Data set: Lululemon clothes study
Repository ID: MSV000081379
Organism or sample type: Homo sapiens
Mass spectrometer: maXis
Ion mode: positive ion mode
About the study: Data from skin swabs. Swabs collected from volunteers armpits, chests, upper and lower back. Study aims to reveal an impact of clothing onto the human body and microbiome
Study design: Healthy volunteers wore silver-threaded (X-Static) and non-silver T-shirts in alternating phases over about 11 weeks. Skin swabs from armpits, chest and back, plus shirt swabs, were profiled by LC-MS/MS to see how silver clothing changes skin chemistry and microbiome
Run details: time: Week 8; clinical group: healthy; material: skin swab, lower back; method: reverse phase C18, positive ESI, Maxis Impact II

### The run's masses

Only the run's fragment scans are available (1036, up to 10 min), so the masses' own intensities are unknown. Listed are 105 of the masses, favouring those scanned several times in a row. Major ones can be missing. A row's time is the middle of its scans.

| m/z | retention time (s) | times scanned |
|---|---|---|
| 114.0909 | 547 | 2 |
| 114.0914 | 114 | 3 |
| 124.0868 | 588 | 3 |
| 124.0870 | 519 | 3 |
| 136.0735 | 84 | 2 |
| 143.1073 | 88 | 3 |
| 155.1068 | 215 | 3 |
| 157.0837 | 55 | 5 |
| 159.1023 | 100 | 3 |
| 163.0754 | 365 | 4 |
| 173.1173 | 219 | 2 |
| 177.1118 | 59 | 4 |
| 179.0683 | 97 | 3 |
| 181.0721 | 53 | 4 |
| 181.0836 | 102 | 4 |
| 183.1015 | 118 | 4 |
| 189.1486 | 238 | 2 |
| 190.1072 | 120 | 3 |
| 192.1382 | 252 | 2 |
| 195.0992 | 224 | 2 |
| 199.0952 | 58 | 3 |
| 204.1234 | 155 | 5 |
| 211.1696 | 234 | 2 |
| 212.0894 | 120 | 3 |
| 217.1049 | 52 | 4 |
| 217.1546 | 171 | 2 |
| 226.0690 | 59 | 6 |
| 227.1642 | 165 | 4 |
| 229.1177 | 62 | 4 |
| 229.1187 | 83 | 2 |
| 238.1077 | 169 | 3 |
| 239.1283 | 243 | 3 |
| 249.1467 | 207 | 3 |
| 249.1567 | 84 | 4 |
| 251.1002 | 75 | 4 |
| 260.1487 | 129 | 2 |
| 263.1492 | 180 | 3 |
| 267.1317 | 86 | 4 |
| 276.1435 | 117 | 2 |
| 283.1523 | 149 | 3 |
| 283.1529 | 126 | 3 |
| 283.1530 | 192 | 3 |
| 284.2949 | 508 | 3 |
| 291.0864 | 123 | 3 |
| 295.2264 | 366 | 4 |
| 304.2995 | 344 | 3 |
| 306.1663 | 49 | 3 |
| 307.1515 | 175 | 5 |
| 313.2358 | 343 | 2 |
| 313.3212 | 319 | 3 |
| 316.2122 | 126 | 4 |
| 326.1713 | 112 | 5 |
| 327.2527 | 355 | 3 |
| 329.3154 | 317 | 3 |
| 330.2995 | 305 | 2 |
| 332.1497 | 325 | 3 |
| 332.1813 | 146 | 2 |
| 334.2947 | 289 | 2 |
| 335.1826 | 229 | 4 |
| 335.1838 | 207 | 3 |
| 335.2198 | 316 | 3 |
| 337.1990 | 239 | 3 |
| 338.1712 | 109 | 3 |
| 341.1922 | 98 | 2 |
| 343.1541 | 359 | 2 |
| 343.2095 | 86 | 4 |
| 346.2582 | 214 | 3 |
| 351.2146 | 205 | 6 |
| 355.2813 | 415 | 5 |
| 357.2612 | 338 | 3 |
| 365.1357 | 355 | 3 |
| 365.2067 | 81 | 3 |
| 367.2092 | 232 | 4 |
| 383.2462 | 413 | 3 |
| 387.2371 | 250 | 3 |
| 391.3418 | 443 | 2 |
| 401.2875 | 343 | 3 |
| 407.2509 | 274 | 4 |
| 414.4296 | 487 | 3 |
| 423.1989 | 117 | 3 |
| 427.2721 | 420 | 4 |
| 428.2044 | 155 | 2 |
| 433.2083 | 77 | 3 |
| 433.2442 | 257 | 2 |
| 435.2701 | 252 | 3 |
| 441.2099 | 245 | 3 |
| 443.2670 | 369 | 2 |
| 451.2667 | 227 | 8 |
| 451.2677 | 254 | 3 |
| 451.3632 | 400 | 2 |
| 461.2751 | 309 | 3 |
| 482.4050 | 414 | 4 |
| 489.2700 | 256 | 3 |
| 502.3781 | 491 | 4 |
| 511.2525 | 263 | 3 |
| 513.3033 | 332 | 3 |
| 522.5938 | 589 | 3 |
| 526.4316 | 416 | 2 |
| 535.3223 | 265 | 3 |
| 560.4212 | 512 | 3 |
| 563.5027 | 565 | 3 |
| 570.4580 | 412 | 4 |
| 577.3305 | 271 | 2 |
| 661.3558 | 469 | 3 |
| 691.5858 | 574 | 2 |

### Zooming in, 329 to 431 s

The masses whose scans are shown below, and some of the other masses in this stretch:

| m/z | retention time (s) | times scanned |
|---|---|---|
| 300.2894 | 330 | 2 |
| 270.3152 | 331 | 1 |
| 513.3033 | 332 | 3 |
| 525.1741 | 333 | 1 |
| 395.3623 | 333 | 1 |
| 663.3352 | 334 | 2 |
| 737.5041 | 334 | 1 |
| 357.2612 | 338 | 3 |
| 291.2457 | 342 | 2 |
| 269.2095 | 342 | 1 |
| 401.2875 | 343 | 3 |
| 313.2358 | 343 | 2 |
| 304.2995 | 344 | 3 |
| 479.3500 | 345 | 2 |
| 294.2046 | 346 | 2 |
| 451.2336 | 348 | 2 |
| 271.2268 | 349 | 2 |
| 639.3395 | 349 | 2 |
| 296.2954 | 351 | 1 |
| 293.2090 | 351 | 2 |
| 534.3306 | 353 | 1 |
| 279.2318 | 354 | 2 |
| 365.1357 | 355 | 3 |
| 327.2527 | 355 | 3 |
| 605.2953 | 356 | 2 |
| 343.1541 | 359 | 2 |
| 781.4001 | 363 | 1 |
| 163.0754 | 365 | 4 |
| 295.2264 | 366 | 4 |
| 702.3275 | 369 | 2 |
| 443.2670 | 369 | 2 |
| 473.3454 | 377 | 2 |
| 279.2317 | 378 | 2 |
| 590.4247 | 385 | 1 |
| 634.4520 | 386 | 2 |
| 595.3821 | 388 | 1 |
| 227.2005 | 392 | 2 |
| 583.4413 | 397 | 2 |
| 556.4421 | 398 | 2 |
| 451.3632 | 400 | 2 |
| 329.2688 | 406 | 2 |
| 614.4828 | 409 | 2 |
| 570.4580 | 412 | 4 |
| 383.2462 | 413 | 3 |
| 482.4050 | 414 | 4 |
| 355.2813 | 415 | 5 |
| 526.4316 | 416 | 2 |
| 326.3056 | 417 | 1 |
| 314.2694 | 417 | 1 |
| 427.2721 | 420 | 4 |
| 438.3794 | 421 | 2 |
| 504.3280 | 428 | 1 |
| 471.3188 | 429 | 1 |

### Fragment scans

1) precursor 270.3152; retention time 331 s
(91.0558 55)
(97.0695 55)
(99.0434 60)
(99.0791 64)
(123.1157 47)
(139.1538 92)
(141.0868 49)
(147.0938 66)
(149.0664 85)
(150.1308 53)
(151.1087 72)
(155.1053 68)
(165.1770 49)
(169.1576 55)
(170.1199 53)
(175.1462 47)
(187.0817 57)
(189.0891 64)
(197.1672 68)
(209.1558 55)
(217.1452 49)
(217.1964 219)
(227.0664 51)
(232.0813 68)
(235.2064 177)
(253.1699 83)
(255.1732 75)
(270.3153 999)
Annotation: Best ion formula, uncertain: C18H40N+. This scan alone may not settle the call.

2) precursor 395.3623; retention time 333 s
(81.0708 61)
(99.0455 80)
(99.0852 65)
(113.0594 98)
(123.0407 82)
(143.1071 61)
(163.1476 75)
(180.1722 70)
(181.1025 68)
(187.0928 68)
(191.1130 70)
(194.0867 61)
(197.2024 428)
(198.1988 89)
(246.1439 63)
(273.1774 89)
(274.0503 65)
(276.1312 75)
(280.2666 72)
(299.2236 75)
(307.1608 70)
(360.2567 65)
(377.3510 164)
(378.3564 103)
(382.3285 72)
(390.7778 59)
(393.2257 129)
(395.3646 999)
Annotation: Neutral losses: H2O to 377.3510. By mass alone: 81.0708 C6H9+. No confident formula. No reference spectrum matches.

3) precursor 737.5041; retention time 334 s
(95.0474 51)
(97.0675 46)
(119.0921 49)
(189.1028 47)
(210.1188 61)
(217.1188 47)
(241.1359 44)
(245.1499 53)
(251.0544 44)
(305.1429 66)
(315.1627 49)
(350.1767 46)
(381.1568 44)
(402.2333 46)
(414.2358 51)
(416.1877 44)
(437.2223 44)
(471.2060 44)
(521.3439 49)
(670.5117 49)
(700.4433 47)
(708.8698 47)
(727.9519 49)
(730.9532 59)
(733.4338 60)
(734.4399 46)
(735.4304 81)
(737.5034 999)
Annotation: The ion is C36H74NaO13+. This ion alone may not settle the call.

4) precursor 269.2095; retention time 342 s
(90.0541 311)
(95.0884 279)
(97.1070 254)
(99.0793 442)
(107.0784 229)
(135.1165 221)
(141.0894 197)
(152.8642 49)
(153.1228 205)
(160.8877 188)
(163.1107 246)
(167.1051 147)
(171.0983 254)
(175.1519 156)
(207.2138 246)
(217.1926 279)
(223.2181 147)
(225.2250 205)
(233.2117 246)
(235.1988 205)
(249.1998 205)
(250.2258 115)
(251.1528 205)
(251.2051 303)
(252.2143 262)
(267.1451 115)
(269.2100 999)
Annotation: Best ion formula, uncertain: C16H29O3+. This scan alone may not settle the call. Much of the strong signal is not assigned to this ion.

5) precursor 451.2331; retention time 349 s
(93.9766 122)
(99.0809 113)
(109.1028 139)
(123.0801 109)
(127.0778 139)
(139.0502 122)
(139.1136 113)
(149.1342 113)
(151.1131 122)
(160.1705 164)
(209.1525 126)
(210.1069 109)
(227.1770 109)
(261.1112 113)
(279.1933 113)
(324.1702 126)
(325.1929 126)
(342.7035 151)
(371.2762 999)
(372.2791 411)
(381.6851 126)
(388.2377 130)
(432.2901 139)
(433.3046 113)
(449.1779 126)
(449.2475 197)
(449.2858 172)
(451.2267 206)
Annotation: Neutral losses: SO3 to 371.2762. By mass alone: 160.1705 C9H22NO+, 149.1342 C11H17+, 139.1136 C9H15O+, 109.1028 C8H13+. No confident formula. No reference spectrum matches.

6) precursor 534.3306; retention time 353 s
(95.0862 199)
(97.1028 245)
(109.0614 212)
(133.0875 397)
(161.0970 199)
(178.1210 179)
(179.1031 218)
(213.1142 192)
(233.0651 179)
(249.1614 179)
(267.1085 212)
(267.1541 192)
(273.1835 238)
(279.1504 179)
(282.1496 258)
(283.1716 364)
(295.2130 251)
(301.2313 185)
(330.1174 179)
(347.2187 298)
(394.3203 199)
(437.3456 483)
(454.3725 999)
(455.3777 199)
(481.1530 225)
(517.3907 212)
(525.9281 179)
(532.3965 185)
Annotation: By mass alone: 97.1028 C7H13+, 95.0862 C7H11+. No confident formula. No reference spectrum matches.

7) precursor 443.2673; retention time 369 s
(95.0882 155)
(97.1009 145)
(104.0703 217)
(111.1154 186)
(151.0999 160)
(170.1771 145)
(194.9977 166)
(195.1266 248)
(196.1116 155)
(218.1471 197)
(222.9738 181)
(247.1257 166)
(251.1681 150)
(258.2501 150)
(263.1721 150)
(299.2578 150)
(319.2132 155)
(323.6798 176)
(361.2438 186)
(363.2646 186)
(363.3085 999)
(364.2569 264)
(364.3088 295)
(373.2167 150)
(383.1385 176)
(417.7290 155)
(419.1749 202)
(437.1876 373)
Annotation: The ion is C20H43O8S+. This scan alone may not settle the call. Much of the strong signal is not assigned to this ion.

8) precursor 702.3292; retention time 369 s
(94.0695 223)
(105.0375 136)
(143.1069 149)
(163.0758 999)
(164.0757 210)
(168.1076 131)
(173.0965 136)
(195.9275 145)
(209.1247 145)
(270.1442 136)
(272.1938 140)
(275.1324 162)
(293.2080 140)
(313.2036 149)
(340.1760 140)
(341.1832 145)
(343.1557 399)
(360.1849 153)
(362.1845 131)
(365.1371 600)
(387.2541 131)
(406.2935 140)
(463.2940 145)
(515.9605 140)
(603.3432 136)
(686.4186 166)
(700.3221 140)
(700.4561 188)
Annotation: Best ion formula, uncertain: C40H48NO10+. This ion alone may not settle the call. Estimated probability 0.68.
Assigned peaks:
  143.1069: C8H15O2+
  163.0758: C10H11O2+
  173.0965: C12H13O+
  293.2080: C18H29O3+
  340.1760: C17H26NO6+
  343.1557: C20H23O5+
  362.1845: C16H28NO8+
  365.1371: C22H21O5+
  387.2541: C24H35O4+
  406.2935: C24H40NO4+

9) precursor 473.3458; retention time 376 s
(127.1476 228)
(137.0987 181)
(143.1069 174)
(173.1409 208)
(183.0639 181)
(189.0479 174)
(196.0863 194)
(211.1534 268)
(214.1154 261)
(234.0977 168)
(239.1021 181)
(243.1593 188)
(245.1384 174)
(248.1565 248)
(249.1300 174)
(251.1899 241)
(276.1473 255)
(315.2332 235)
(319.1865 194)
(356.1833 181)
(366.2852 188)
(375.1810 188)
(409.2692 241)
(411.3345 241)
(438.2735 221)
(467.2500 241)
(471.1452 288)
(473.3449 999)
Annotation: Best ion formula, uncertain: C24H50NaO7+. This ion alone may not settle the call.

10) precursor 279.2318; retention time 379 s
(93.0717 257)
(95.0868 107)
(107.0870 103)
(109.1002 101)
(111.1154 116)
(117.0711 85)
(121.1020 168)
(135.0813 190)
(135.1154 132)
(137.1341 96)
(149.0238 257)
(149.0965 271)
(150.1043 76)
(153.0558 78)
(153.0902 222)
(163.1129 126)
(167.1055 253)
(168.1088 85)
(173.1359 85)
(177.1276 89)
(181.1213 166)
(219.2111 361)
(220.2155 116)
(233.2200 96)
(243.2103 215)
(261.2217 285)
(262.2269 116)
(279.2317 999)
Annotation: The ion is C18H31O2+. This scan alone may not settle the call. Estimated probability 0.98.
Assigned peaks:
  93.0717: C7H9+
  95.0868: C7H11+
  107.0870: C8H11+
  109.1002: C8H13+
  111.1154: C8H15+
  117.0711: C9H9+
  121.1020: C9H13+
  135.0813: C9H11O+
  135.1154: C10H15+
  137.1341: C10H17+
  149.0965: C10H13O+
  153.0902: C9H13O2+
  163.1129: C11H15O+
  167.1055: C10H15O2+
  177.1276: C12H17O+
  181.1213: C11H17O2+ (C7H14 lost)
  219.2111: C16H27+ (C2H4O2 lost)
  243.2103: C18H27+ (2 H2O lost)
  261.2217: C18H29O+ (H2O lost)
  279.2317: C18H31O2+ (precursor)

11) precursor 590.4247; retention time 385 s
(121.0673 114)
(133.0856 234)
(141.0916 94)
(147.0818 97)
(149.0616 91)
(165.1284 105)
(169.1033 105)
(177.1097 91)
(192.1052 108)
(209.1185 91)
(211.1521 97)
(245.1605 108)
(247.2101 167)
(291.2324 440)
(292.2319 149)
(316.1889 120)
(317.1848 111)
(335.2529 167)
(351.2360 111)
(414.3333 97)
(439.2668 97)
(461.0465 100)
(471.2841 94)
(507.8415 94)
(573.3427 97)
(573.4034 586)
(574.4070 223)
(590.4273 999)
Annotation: Best ion formula, uncertain: C31H60NO9+. Estimated probability 0.73.
Assigned peaks:
  141.0916: C8H13O2+
  147.0818: C10H11O+
  149.0616: C9H9O2+
  165.1284: C11H17O+
  169.1033: C13H13+
  209.1185: C12H17O3+
  291.2324: C19H31O2+
  316.1889: C19H26NO3+
  351.2360: C17H35O7+
  573.4034: C31H57O9+ (NH3 lost)
  590.4273: C31H60NO9+ (precursor)

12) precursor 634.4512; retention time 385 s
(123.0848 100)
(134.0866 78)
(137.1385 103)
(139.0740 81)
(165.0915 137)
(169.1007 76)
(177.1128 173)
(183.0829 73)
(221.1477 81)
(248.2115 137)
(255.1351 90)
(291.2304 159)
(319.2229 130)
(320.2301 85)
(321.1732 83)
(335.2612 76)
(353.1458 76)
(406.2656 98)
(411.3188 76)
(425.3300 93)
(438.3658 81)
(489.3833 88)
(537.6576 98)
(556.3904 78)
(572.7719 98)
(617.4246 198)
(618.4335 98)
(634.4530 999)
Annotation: Best ion formula, uncertain: C33H64NO10+. This scan alone may not settle the call. Estimated probability 0.90.
Assigned peaks:
  139.0740: C8H11O2+
  165.0915: C10H13O2+
  169.1007: C13H13+
  177.1128: C8H17O4+
  255.1351: C17H19O2+
  291.2304: C19H31O2+
  353.1458: C14H25O10+
  425.3300: C25H45O5+
  489.3833: C27H53O7+
  556.3904: C30H54NO8+
  617.4246: C33H61O10+ (NH3 lost)
  634.4530: C33H64NO10+ (precursor)

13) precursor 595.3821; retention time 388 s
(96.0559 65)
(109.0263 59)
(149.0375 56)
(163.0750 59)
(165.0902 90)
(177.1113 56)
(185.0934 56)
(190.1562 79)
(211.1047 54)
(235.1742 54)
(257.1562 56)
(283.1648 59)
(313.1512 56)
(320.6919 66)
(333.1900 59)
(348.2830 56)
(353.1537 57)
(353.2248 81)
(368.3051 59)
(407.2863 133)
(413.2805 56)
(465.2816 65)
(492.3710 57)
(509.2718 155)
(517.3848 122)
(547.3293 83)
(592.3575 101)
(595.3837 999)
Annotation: Tentatively CCCCCCCCCc1ccc(OCCOCCOCCOCCOCCOCCOCCOCCO)cc1 (C31H56O9, [M+Na]+). This ion alone may not settle the call. Estimated probability 0.63.
Assigned peaks:
  109.0263: C4H6NaO2+
  185.0934: C11H14NaO+
  257.1562: C17H21O2+
  313.1512: C12H25O9+
  353.1537: C16H26NaO7+
  465.2816: C24H42NaO7+
  509.2718: C25H42NaO9+ (C6H14 lost)
  517.3848: C30H54NaO5+ (CH2O4 lost)
  595.3837: C31H56NaO9+ (precursor)

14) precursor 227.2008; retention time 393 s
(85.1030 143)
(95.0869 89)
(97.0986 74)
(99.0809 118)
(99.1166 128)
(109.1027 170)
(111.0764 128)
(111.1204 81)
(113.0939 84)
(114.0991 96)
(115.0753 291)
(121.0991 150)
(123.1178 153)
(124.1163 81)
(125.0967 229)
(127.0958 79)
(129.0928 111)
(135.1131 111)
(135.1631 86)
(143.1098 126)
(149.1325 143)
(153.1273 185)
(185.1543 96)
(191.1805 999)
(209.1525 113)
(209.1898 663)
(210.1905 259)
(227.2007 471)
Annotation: Tentatively delta-Tetradecalactone, CCCCCCCCCC1CCCC(=O)O1 or a related isomer (C14H26O2, [M+H]+). Estimated probability 0.51.
Ranked candidates for C14H26O2 [M+H]+:
  delta-Tetradecalactone, CCCCCCCCCC1CCCC(=O)O1: 36%
  gamma-Tetradecalactone, CCCCCCCCCCC1CCC(=O)O1: 7%
  8-heptyloxocan-2-one, CCCCCCCC1CCCCCC(=O)O1: 4%
  not listed: 53%
Assigned peaks:
  85.1030: C6H13+
  95.0869: C7H11+
  99.0809: C6H11O+
  99.1166: C7H15+
  109.1027: C8H13+
  115.0753: C6H11O2+
  123.1178: C9H15+
  125.0967: C8H13O+
  129.0928: C7H13O2+ (C7H14 lost)
  149.1325: C11H17+
  153.1273: C10H17O+ (C4H10O lost)
  185.1543: C11H21O2+ (C3H6 lost)
  191.1805: C14H23+ (2 H2O lost)
  209.1898: C14H25O+ (H2O lost)
  227.2007: C14H27O2+ (precursor)

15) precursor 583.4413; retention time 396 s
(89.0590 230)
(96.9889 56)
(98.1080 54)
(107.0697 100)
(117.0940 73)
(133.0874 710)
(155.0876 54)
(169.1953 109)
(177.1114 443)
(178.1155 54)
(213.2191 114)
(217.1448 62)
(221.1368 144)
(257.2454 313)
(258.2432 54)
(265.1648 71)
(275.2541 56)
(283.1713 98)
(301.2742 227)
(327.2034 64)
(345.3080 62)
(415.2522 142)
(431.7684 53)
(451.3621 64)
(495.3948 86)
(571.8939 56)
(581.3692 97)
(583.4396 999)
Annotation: Tentatively Polidocanol, CCCCCCCCCCCCOCCOCCOCCOCCOCCOCCOCCOCCOCCO or a related isomer (C30H62O10, [M+H]+). Estimated probability 0.55.
Assigned peaks:
  89.0590: C4H9O2+
  107.0697: C4H11O3+
  133.0874: C6H13O3+
  169.1953: C12H25+
  177.1114: C8H17O4+
  213.2191: C14H29O+
  217.1448: C11H21O4+
  221.1368: C10H21O5+
  257.2454: C16H33O2+
  265.1648: C12H25O6+
  283.1713: C19H23O2+
  301.2742: C18H37O3+
  327.2034: C14H31O8+
  415.2522: C18H39O10+
  451.3621: C24H51O7+
  495.3948: C26H55O8+ (C4H8O2 lost)
  583.4396: C30H63O10+ (precursor)

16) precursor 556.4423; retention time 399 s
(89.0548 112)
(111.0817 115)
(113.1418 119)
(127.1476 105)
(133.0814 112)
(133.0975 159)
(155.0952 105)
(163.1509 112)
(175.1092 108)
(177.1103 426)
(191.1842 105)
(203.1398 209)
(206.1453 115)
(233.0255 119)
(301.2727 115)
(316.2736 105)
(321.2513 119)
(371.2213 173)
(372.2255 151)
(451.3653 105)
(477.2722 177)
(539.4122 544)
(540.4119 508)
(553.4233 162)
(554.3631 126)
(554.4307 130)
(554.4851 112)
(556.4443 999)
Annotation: Best ion formula, uncertain: C28H62NO9+. Estimated probability 0.90.
Assigned peaks:
  111.0817: C7H11O+
  127.1476: C9H19+
  177.1103: C8H17O4+
  301.2727: C18H37O3+
  372.2255: C15H34NO9+
  451.3653: C24H51O7+
  539.4122: C28H59O9+ (NH3 lost)
  540.4119: C27H58NO9+ (CH4 lost)
  556.4443: C28H62NO9+ (precursor)

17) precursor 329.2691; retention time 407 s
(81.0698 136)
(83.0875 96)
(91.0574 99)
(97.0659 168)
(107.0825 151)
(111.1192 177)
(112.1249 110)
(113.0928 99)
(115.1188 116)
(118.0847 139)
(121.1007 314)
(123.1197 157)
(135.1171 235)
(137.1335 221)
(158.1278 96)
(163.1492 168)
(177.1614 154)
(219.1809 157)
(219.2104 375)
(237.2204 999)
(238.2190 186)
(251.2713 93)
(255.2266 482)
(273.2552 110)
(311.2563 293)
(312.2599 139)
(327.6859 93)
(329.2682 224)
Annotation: A weak lead: MG 16:1, C19H36O4, [M+H]+. Estimated probability 0.64.
Assigned peaks:
  81.0698: C6H9+
  97.0659: C6H9O+
  121.1007: C9H13+
  135.1171: C10H15+
  137.1335: C10H17+
  163.1492: C12H19+
  219.2104: C16H27+
  237.2204: C16H29O+ (C3H8O3 lost)
  251.2713: C18H35+ (CH2O4 lost)
  311.2563: C19H35O3+ (H2O lost)
  329.2682: C19H37O4+ (precursor)

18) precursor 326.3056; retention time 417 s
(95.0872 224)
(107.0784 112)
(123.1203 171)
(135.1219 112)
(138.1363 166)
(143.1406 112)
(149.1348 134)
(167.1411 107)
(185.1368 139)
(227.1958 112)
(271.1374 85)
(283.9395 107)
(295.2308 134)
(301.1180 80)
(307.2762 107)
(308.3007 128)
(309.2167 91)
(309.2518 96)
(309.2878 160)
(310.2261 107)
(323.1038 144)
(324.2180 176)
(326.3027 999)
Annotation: The ion is C20H40NO2+. Much of the strong signal is not assigned to this ion.

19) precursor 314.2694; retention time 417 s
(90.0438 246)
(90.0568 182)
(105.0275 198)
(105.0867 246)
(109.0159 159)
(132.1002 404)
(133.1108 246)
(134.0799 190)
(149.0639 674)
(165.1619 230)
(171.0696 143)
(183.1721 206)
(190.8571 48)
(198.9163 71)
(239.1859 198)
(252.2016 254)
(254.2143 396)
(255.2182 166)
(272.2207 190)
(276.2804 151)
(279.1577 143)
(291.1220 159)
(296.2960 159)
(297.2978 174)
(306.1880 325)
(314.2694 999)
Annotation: Best ion formula, uncertain: C18H36NO3+.

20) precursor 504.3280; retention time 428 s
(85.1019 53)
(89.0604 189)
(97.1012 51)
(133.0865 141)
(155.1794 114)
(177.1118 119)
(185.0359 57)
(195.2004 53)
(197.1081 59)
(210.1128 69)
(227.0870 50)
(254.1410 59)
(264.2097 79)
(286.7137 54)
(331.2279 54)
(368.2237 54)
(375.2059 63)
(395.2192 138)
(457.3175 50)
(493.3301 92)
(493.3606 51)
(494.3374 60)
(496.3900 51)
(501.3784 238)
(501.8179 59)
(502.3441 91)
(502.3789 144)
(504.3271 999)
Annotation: By mass alone: 155.1794 C11H23+, 97.1012 C7H13+, 89.0604 C4H9O2+, 85.1019 C6H13+. Often a marker: 89.0604 (polyethylene glycol unit); isomers are possible. No confident formula. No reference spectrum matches.

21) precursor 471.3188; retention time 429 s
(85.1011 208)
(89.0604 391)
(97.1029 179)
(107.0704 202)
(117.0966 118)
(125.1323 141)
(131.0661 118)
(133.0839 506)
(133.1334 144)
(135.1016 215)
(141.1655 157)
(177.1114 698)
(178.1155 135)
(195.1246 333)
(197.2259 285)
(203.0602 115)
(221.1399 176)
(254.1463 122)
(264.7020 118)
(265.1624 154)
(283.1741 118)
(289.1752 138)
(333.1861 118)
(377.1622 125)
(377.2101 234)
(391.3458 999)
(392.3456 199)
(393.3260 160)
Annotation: Best ion formula, uncertain: C22H47O10+. Much of the strong signal is not assigned to this ion.

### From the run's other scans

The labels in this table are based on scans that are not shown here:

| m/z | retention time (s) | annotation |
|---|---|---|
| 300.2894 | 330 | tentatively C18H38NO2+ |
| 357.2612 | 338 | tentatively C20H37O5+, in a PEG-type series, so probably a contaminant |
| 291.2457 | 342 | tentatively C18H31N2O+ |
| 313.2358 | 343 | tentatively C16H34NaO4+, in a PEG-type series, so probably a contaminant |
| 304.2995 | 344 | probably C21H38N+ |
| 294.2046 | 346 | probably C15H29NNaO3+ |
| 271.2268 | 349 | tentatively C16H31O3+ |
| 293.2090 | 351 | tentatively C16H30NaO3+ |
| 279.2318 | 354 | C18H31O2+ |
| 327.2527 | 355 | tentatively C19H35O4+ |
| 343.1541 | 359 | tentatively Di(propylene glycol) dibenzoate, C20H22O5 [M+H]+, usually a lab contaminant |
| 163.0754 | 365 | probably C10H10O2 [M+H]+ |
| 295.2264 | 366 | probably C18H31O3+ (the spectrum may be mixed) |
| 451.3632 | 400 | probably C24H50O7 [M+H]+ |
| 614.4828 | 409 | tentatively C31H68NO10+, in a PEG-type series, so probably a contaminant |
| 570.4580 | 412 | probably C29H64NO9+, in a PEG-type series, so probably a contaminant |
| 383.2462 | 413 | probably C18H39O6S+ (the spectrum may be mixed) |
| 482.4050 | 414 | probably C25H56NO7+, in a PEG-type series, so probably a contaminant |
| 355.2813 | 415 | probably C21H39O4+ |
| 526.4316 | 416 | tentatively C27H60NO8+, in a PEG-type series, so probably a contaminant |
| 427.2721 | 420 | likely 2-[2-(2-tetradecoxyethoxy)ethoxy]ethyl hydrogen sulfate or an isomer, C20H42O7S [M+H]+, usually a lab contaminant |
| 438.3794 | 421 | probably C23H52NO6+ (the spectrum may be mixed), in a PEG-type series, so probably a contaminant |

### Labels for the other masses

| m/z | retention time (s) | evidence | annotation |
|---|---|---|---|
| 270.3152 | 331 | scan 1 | tentatively C18H40N+ |
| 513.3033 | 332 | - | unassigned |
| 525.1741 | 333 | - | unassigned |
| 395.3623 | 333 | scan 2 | unassigned |
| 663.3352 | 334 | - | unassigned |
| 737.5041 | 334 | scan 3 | probably C36H74NaO13+ |
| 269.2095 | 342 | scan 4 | tentatively C16H29O3+ (the spectrum may be mixed), in a PEG-type series, so probably a contaminant |
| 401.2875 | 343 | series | likely an ethoxylated polymer, one of a series with steps of C2H4O |
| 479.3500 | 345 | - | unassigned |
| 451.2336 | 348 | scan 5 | unassigned |
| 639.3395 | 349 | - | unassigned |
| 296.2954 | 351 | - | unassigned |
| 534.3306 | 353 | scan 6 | unassigned |
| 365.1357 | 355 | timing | probably [M+Na]+ of the molecule that gives 343.1541 (tentatively Di(propylene glycol) dibenzoate), usually a lab contaminant |
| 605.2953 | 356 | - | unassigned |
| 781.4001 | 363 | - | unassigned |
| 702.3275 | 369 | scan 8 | tentatively C40H48NO10+ |
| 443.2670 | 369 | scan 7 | probably C20H43O8S+ (the spectrum may be mixed) |
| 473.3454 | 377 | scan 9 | tentatively C24H50NaO7+ |
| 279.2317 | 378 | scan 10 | probably C18H31O2+ |
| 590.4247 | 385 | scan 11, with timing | probably [M+NH4]+ of the molecule that gives 595.3821 (tentatively CCCCCCCCCc1ccc(OCCOCCOCCOCCOCCOCCOCCOCCO)cc1), usually a lab contaminant |
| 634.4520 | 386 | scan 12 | tentatively C33H64NO10+ |
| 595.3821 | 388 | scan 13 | tentatively CCCCCCCCCc1ccc(OCCOCCOCCOCCOCCOCCOCCOCCO)cc1, C31H56O9 [M+Na]+, usually a lab contaminant |
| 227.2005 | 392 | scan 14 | tentatively delta-Tetradecalactone or an isomer, C14H26O2 [M+H]+ |
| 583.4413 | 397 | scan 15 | tentatively Polidocanol or an isomer, C30H62O10 [M+H]+, usually a lab contaminant |
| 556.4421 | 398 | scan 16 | tentatively C28H62NO9+ |
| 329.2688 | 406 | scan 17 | tentatively MG 16:1, C19H36O4 [M+H]+ |
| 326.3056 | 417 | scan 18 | probably C20H40NO2+ (the spectrum may be mixed) |
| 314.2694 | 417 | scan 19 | tentatively C18H36NO3+ |
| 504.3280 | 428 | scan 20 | unassigned |
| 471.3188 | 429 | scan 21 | tentatively C22H47O10+ (the spectrum may be mixed) |

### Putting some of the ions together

- At 359 s, 2 masses probably come from one molecule, tentatively Di(propylene glycol) dibenzoate (C20H22O5), usually a lab contaminant: 343.1541 [M+H]+ and 365.1357 [M+Na]+.
- At 388 s, 2 masses probably come from one molecule, tentatively CCCCCCCCCc1ccc(OCCOCCOCCOCCOCCOCCOCCOCCO)cc1 (C31H56O9), usually a lab contaminant: 595.3821 [M+Na]+ and 590.4247 [M+NH4]+.